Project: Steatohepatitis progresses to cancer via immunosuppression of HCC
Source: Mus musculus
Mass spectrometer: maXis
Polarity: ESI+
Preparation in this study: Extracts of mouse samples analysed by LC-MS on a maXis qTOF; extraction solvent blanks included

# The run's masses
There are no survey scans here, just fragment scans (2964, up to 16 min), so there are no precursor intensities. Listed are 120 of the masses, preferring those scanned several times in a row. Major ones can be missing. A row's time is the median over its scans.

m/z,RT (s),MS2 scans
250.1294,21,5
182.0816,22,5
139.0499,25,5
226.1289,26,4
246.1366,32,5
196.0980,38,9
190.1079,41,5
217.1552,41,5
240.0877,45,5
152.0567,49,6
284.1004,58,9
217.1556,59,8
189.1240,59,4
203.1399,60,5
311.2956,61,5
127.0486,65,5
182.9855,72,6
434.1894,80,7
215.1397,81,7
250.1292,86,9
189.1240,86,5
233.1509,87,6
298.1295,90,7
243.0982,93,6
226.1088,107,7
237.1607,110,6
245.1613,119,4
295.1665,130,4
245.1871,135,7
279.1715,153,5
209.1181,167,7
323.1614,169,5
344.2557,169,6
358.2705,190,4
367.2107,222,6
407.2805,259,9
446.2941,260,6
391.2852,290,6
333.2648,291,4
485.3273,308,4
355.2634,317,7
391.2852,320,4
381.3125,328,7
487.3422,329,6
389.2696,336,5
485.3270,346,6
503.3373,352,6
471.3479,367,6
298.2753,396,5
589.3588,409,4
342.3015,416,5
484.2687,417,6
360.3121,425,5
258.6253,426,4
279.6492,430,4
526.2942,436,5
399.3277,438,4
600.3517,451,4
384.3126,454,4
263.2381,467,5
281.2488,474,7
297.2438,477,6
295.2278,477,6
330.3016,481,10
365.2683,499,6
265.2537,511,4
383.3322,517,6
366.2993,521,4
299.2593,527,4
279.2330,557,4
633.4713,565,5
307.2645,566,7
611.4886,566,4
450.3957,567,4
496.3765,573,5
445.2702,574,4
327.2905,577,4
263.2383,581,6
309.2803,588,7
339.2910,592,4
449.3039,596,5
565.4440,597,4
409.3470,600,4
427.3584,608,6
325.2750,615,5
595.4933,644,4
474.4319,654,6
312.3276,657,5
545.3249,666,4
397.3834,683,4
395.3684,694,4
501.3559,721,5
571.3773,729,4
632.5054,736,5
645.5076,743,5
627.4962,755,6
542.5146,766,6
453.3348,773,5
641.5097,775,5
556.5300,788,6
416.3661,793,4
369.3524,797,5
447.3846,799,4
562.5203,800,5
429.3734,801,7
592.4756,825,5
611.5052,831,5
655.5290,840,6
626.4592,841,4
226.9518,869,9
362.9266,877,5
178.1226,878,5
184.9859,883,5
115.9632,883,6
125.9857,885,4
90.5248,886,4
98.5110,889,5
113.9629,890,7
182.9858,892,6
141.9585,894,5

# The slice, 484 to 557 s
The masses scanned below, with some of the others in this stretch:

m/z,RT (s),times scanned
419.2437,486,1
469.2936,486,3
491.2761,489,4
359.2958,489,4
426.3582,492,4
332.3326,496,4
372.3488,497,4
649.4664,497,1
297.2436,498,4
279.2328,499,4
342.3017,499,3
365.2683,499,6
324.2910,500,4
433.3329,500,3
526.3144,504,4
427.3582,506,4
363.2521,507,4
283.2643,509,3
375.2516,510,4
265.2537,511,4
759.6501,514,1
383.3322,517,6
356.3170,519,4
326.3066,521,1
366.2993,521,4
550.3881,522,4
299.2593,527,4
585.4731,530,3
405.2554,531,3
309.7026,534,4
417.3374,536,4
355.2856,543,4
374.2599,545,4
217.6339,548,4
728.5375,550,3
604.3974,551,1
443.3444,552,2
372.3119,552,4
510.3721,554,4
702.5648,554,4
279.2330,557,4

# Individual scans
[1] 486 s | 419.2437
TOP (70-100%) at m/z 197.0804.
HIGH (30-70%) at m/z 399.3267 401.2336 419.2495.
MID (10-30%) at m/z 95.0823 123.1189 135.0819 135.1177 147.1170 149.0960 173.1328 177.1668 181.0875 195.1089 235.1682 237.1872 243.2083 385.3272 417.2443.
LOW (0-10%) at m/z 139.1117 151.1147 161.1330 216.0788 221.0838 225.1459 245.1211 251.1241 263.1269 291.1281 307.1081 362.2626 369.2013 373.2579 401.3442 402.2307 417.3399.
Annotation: The ion is C24H35O6+.
Annotated peaks: 135.1177: C10H15+ | 139.1117: C9H15O+ | 147.1170: C11H15+ | 149.0960: C10H13O+ | 161.1330: C12H17+ | 173.1328: C13H17+ | 197.0804: C10H13O4+ | 235.1682: C15H23O2+ | 263.1269: C15H19O4+ | 401.2336: C24H33O5+ (H2O lost)
Ranked candidates for C24H34O6 [M+H]+: Mexrenoic acid, COC(=O)C1CC2=CC(=O)CCC2(C)C2CCC3(C)C(CCC3(O)CCC(=O)O)C12: 9% | COC(=O)CCC1(C)CCc2c3c(c(C)c(C)c2O1)OC(C)(CCC(=O)OC)CC3: 4% | other: 87%

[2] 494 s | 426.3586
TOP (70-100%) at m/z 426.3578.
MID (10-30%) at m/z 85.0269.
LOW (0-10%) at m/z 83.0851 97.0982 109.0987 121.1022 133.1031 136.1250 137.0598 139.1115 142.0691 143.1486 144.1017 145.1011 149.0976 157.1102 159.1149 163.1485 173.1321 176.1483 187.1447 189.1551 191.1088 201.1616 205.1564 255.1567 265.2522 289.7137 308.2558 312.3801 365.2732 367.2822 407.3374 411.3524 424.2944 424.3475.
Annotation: Fragments are those of a acylcarnitine. Mass fits CAR 18:1, C25H47NO4, as [M+H]+.
Annotated peaks: 83.0851: C6H11+ | 137.0598: C8H9O2+ | 139.1115: C9H15O+ | 144.1017: C7H14NO2+ | 145.1011: C11H13+ | 163.1485: C12H19+ | 173.1321: C13H17+ | 265.2522: C18H33O+ | 407.3374: C25H45NO3+• | 426.3578: C25H48NO4+ (precursor)

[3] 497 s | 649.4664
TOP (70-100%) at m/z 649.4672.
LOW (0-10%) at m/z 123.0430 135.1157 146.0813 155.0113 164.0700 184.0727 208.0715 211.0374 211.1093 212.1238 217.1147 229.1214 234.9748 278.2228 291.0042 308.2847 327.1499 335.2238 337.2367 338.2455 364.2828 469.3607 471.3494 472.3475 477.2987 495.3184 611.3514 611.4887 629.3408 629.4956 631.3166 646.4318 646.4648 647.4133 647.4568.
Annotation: Ion formula probably C36H66NaO8+. Another ion of the same compound would help confirm this.

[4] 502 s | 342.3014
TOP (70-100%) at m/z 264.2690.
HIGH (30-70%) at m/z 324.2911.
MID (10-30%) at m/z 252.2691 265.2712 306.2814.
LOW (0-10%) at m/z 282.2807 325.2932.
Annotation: Likely the lipid Cer 20:1;O2 (C20H39NO3, [M+H]+).
Annotated peaks: 252.2691: C17H34N+ (C3H6O3 lost) | 264.2690: C18H34N+ (C2H6O3 lost) | 324.2911: C20H38NO2+ (H2O lost)

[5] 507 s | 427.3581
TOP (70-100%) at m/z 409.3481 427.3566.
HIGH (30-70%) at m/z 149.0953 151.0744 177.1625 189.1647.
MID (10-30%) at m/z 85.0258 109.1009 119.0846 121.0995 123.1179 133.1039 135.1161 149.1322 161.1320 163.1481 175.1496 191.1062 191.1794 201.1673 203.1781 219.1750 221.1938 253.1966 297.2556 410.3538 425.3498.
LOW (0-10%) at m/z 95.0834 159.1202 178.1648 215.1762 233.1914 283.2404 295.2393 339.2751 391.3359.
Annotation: The ion is C29H47O2+.
Annotated peaks: 109.1009: C8H13+ | 119.0846: C9H11+ | 135.1161: C10H15+ | 149.0953: C10H13O+ | 149.1322: C11H17+ | 151.0744: C9H11O2+ | 161.1320: C12H17+ | 163.1481: C12H19+ | 189.1647: C14H21+ | 191.1062: C12H15O2+ | 191.1794: C14H23+ | 219.1750: C15H23O+ | 391.3359: C29H43+ (2 H2O lost) | 409.3481: C29H45O+ (H2O lost) | 427.3566: C29H47O2+ (precursor)

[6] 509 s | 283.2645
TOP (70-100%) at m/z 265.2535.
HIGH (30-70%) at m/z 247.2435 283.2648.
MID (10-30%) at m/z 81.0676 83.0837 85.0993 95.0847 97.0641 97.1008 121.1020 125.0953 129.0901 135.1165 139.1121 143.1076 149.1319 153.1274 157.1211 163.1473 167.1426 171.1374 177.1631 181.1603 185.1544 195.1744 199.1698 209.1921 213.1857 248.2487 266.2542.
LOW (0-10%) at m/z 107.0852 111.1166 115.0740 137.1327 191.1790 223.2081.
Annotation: The ion is C18H35O2+.
Annotated peaks: 95.0847: C7H11+ | 97.0641: C6H9O+ | 97.1008: C7H13+ | 107.0852: C8H11+ | 111.1166: C8H15+ | 121.1020: C9H13+ | 125.0953: C8H13O+ | 129.0901: C7H13O2+ | 135.1165: C10H15+ | 137.1327: C10H17+ | 139.1121: C9H15O+ | 143.1076: C8H15O2+ | 149.1319: C11H17+ | 153.1274: C10H17O+ | 167.1426: C11H19O+ | 171.1374: C10H19O2+ | 185.1544: C11H21O2+ (C7H14 lost) | 195.1744: C13H23O+ (C5H12O lost) | 199.1698: C12H23O2+ (C6H12 lost) | 213.1857: C13H25O2+ (C5H10 lost) | 265.2535: C18H33O+ (H2O lost) | 283.2648: C18H35O2+ (precursor)

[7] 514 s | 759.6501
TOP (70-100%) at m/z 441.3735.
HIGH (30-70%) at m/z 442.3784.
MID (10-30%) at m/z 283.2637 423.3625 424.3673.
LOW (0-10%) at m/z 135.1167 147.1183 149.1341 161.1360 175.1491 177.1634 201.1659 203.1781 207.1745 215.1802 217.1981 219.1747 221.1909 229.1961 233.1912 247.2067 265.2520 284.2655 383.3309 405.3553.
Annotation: Ion formula probably C48H87O6+.
Annotated peaks: 135.1167: C10H15+ | 177.1634: C13H21+ | 207.1745: C14H23O+ | 215.1802: C16H23+ | 219.1747: C15H23O+ | 221.1909: C15H25O+ | 229.1961: C17H25+ | 247.2067: C17H27O+ | 265.2520: C18H33O+ | 283.2637: C18H35O2+ | 383.3309: C27H43O+ | 405.3553: C23H49O5+ | 441.3735: C30H49O2+

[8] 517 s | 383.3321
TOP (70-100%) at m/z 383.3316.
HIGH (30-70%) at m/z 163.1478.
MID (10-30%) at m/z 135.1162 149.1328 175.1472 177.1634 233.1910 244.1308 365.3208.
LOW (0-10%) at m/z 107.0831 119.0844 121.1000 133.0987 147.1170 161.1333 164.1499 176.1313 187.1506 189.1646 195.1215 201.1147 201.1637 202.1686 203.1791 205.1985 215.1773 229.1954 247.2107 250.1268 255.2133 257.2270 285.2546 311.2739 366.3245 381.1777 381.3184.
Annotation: The ion is C27H43O+.
Annotated peaks: 135.1162: C10H15+ | 147.1170: C11H15+ | 149.1328: C11H17+ | 161.1333: C12H17+ | 163.1478: C12H19+ | 175.1472: C13H19+ | 177.1634: C13H21+ | 189.1646: C14H21+ | 201.1637: C15H21+ | 203.1791: C15H23+ | 229.1954: C17H25+ | 233.1910: C16H25O+ | 257.2270: C19H29+ | 311.2739: C23H35+ (C4H8O lost) | 365.3208: C27H41+ (H2O lost) | 383.3316: C27H43O+ (precursor)

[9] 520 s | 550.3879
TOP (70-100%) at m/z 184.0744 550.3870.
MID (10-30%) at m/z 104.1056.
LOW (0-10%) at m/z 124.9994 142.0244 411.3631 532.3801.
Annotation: LPC 20:1, C28H56NO7P, [M+H]+; lysophosphatidylcholine by its class-specific fragments.
Annotated peaks: 124.9994: C2H6O4P+ | 550.3870: C28H57NO7P+ (precursor)

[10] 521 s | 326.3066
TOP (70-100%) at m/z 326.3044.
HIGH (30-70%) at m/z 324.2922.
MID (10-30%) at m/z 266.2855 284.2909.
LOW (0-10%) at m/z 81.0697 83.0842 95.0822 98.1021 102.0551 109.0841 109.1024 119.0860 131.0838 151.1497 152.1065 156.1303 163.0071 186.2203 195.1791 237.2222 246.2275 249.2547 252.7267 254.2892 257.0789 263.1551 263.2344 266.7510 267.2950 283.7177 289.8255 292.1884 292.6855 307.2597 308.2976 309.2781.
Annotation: The ion is C20H40NO2+.

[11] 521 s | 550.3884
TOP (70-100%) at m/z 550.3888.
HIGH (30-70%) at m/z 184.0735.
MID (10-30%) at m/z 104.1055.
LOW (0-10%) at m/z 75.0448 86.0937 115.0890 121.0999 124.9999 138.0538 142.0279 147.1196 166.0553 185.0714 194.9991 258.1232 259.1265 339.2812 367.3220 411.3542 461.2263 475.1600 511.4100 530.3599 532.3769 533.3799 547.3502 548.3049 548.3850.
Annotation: [M+H]+ of LPC 20:1, C28H56NO7P (rule-based lipid annotation). The chain is known only by its carbons and double bonds.
Annotated peaks: 75.0448: C3H7O2+ | 124.9999: C2H6O4P+ | 184.0735: C5H15NO4P+ | 367.3220: C23H43O3+ | 532.3769: C28H55NO6P+ (H2O lost) | 550.3888: C28H57NO7P+ (precursor)

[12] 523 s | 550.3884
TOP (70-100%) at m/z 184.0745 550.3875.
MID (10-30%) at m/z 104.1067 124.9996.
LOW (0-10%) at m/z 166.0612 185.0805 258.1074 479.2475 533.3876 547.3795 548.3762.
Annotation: Level 3: LPC 20:1 | C28H56NO7P | [M+H]+.
Annotated peaks: 104.1067: C5H14NO+ | 124.9996: C2H6O4P+ | 550.3875: C28H57NO7P+ (precursor)

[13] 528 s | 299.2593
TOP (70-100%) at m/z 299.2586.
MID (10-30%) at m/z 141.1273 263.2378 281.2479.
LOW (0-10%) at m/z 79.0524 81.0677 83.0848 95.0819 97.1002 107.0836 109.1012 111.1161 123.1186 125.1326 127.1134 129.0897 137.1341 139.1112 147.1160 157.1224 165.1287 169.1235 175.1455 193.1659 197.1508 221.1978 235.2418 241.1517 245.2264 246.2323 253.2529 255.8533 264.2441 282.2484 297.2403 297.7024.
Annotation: The ion is C18H35O3+.
Annotated peaks: 83.0848: C6H11+ | 97.1002: C7H13+ | 109.1012: C8H13+ | 111.1161: C8H15+ | 125.1326: C9H17+ | 139.1112: C9H15O+ | 141.1273: C9H17O+ | 147.1160: C11H15+ | 157.1224: C9H17O2+ | 235.2418: C17H31+ (CH2O2 + H2O lost) | 245.2264: C18H29+ (3 H2O lost) | 253.2529: C17H33O+ (CH2O2 lost) | 263.2378: C18H31O+ (2 H2O lost) | 281.2479: C18H33O2+ (H2O lost) | 299.2586: C18H35O3+ (precursor)

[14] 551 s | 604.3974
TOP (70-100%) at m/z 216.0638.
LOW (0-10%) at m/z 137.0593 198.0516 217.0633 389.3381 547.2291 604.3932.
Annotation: Candidate ion formulas, none certain: C33H54N3O7+ 0.13.

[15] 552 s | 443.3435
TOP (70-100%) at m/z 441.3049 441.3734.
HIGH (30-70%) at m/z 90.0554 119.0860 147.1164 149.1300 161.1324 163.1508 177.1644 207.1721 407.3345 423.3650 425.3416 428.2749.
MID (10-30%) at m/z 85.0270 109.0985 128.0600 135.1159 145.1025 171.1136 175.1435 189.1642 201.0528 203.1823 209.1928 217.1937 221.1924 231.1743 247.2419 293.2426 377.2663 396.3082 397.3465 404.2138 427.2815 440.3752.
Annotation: Small ions: 161.1324 C12H17+, 147.1164 C11H15+, 119.0860 C9H11+, 90.0554 C3H8NO2+.

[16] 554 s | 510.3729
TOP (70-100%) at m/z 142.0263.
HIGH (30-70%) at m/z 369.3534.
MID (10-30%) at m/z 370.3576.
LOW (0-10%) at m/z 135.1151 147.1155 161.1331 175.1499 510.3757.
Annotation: Level 3: C29H52NO4P | [M+H]+ | CC(C)CCCC(C)C1CCC2C3CC=C4CC(OP(=O)(O)OCCN)CCC4(C)C3CCC12C or isomer.
Annotated peaks: 142.0263: C2H9NO4P+ | 161.1331: C12H17+ | 510.3757: C29H53NO4P+ (precursor)

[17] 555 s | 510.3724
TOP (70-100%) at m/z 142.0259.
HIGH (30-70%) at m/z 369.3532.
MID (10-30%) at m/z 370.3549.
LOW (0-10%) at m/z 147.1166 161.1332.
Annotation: [M+H]+ of C29H52NO4P; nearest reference C1CC2C3CC=C4CC(OP(=O)(O)OCCN)CCC4(C)C3CCC2(C)C1C(C)CCCC(C)C, or a close isomer.
Annotated peaks: 142.0259: C2H9NO4P+ | 147.1166: C11H15+ | 161.1332: C12H17+ | 369.3532: C27H45+

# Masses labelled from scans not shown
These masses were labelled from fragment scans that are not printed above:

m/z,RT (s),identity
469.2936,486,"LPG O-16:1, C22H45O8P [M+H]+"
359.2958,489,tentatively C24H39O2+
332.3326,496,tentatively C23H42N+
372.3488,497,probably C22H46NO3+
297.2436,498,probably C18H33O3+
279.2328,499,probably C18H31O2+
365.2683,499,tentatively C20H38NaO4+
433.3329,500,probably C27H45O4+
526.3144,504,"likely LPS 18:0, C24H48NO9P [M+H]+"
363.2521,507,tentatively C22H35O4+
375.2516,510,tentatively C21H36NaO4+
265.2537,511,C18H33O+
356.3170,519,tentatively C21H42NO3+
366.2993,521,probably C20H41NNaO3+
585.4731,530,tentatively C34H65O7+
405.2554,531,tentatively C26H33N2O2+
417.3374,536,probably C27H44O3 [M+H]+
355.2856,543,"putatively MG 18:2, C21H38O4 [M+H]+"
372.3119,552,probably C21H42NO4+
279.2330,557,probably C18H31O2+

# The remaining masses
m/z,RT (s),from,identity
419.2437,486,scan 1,C24H35O6+
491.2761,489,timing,probably [M+Na]+ of the molecule that gives 469.2936 (LPG O-16:1)
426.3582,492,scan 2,"CAR 18:1, C25H47NO4 [M+H]+"
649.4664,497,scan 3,tentatively C36H66NaO8+
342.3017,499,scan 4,"likely Cer 20:1;O2, C20H39NO3 [M+H]+"
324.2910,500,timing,probably [M+H-H2O]+ of the molecule that gives 342.3017 (likely Cer 20:1;O2)
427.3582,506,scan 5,C29H47O2+
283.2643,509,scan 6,C18H35O2+
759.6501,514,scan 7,tentatively C48H87O6+
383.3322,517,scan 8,C27H43O+
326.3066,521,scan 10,probably C20H40NO2+
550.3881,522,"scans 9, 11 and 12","LPC 20:1, C28H56NO7P [M+H]+"
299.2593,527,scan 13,C18H35O3+
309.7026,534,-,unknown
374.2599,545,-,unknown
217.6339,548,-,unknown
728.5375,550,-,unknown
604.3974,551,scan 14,unknown
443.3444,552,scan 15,unknown
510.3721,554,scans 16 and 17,"tentatively CC(C)CCCC(C)C1CCC2C3CC=C4CC(OP(=O)(O)OCCN)CCC4(C)C3CCC12C or an isomer, C29H52NO4P [M+H]+"
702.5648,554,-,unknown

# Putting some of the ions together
- At 486 s, 2 masses probably come from one molecule, LPG O-16:1 (C22H45O8P): 469.2936 [M+H]+ and 491.2761 [M+Na]+.
- At 499 s, 2 masses probably come from one molecule, likely Cer 20:1;O2 (C20H39NO3): 342.3017 [M+H]+ and 324.2910 [M+H-H2O]+.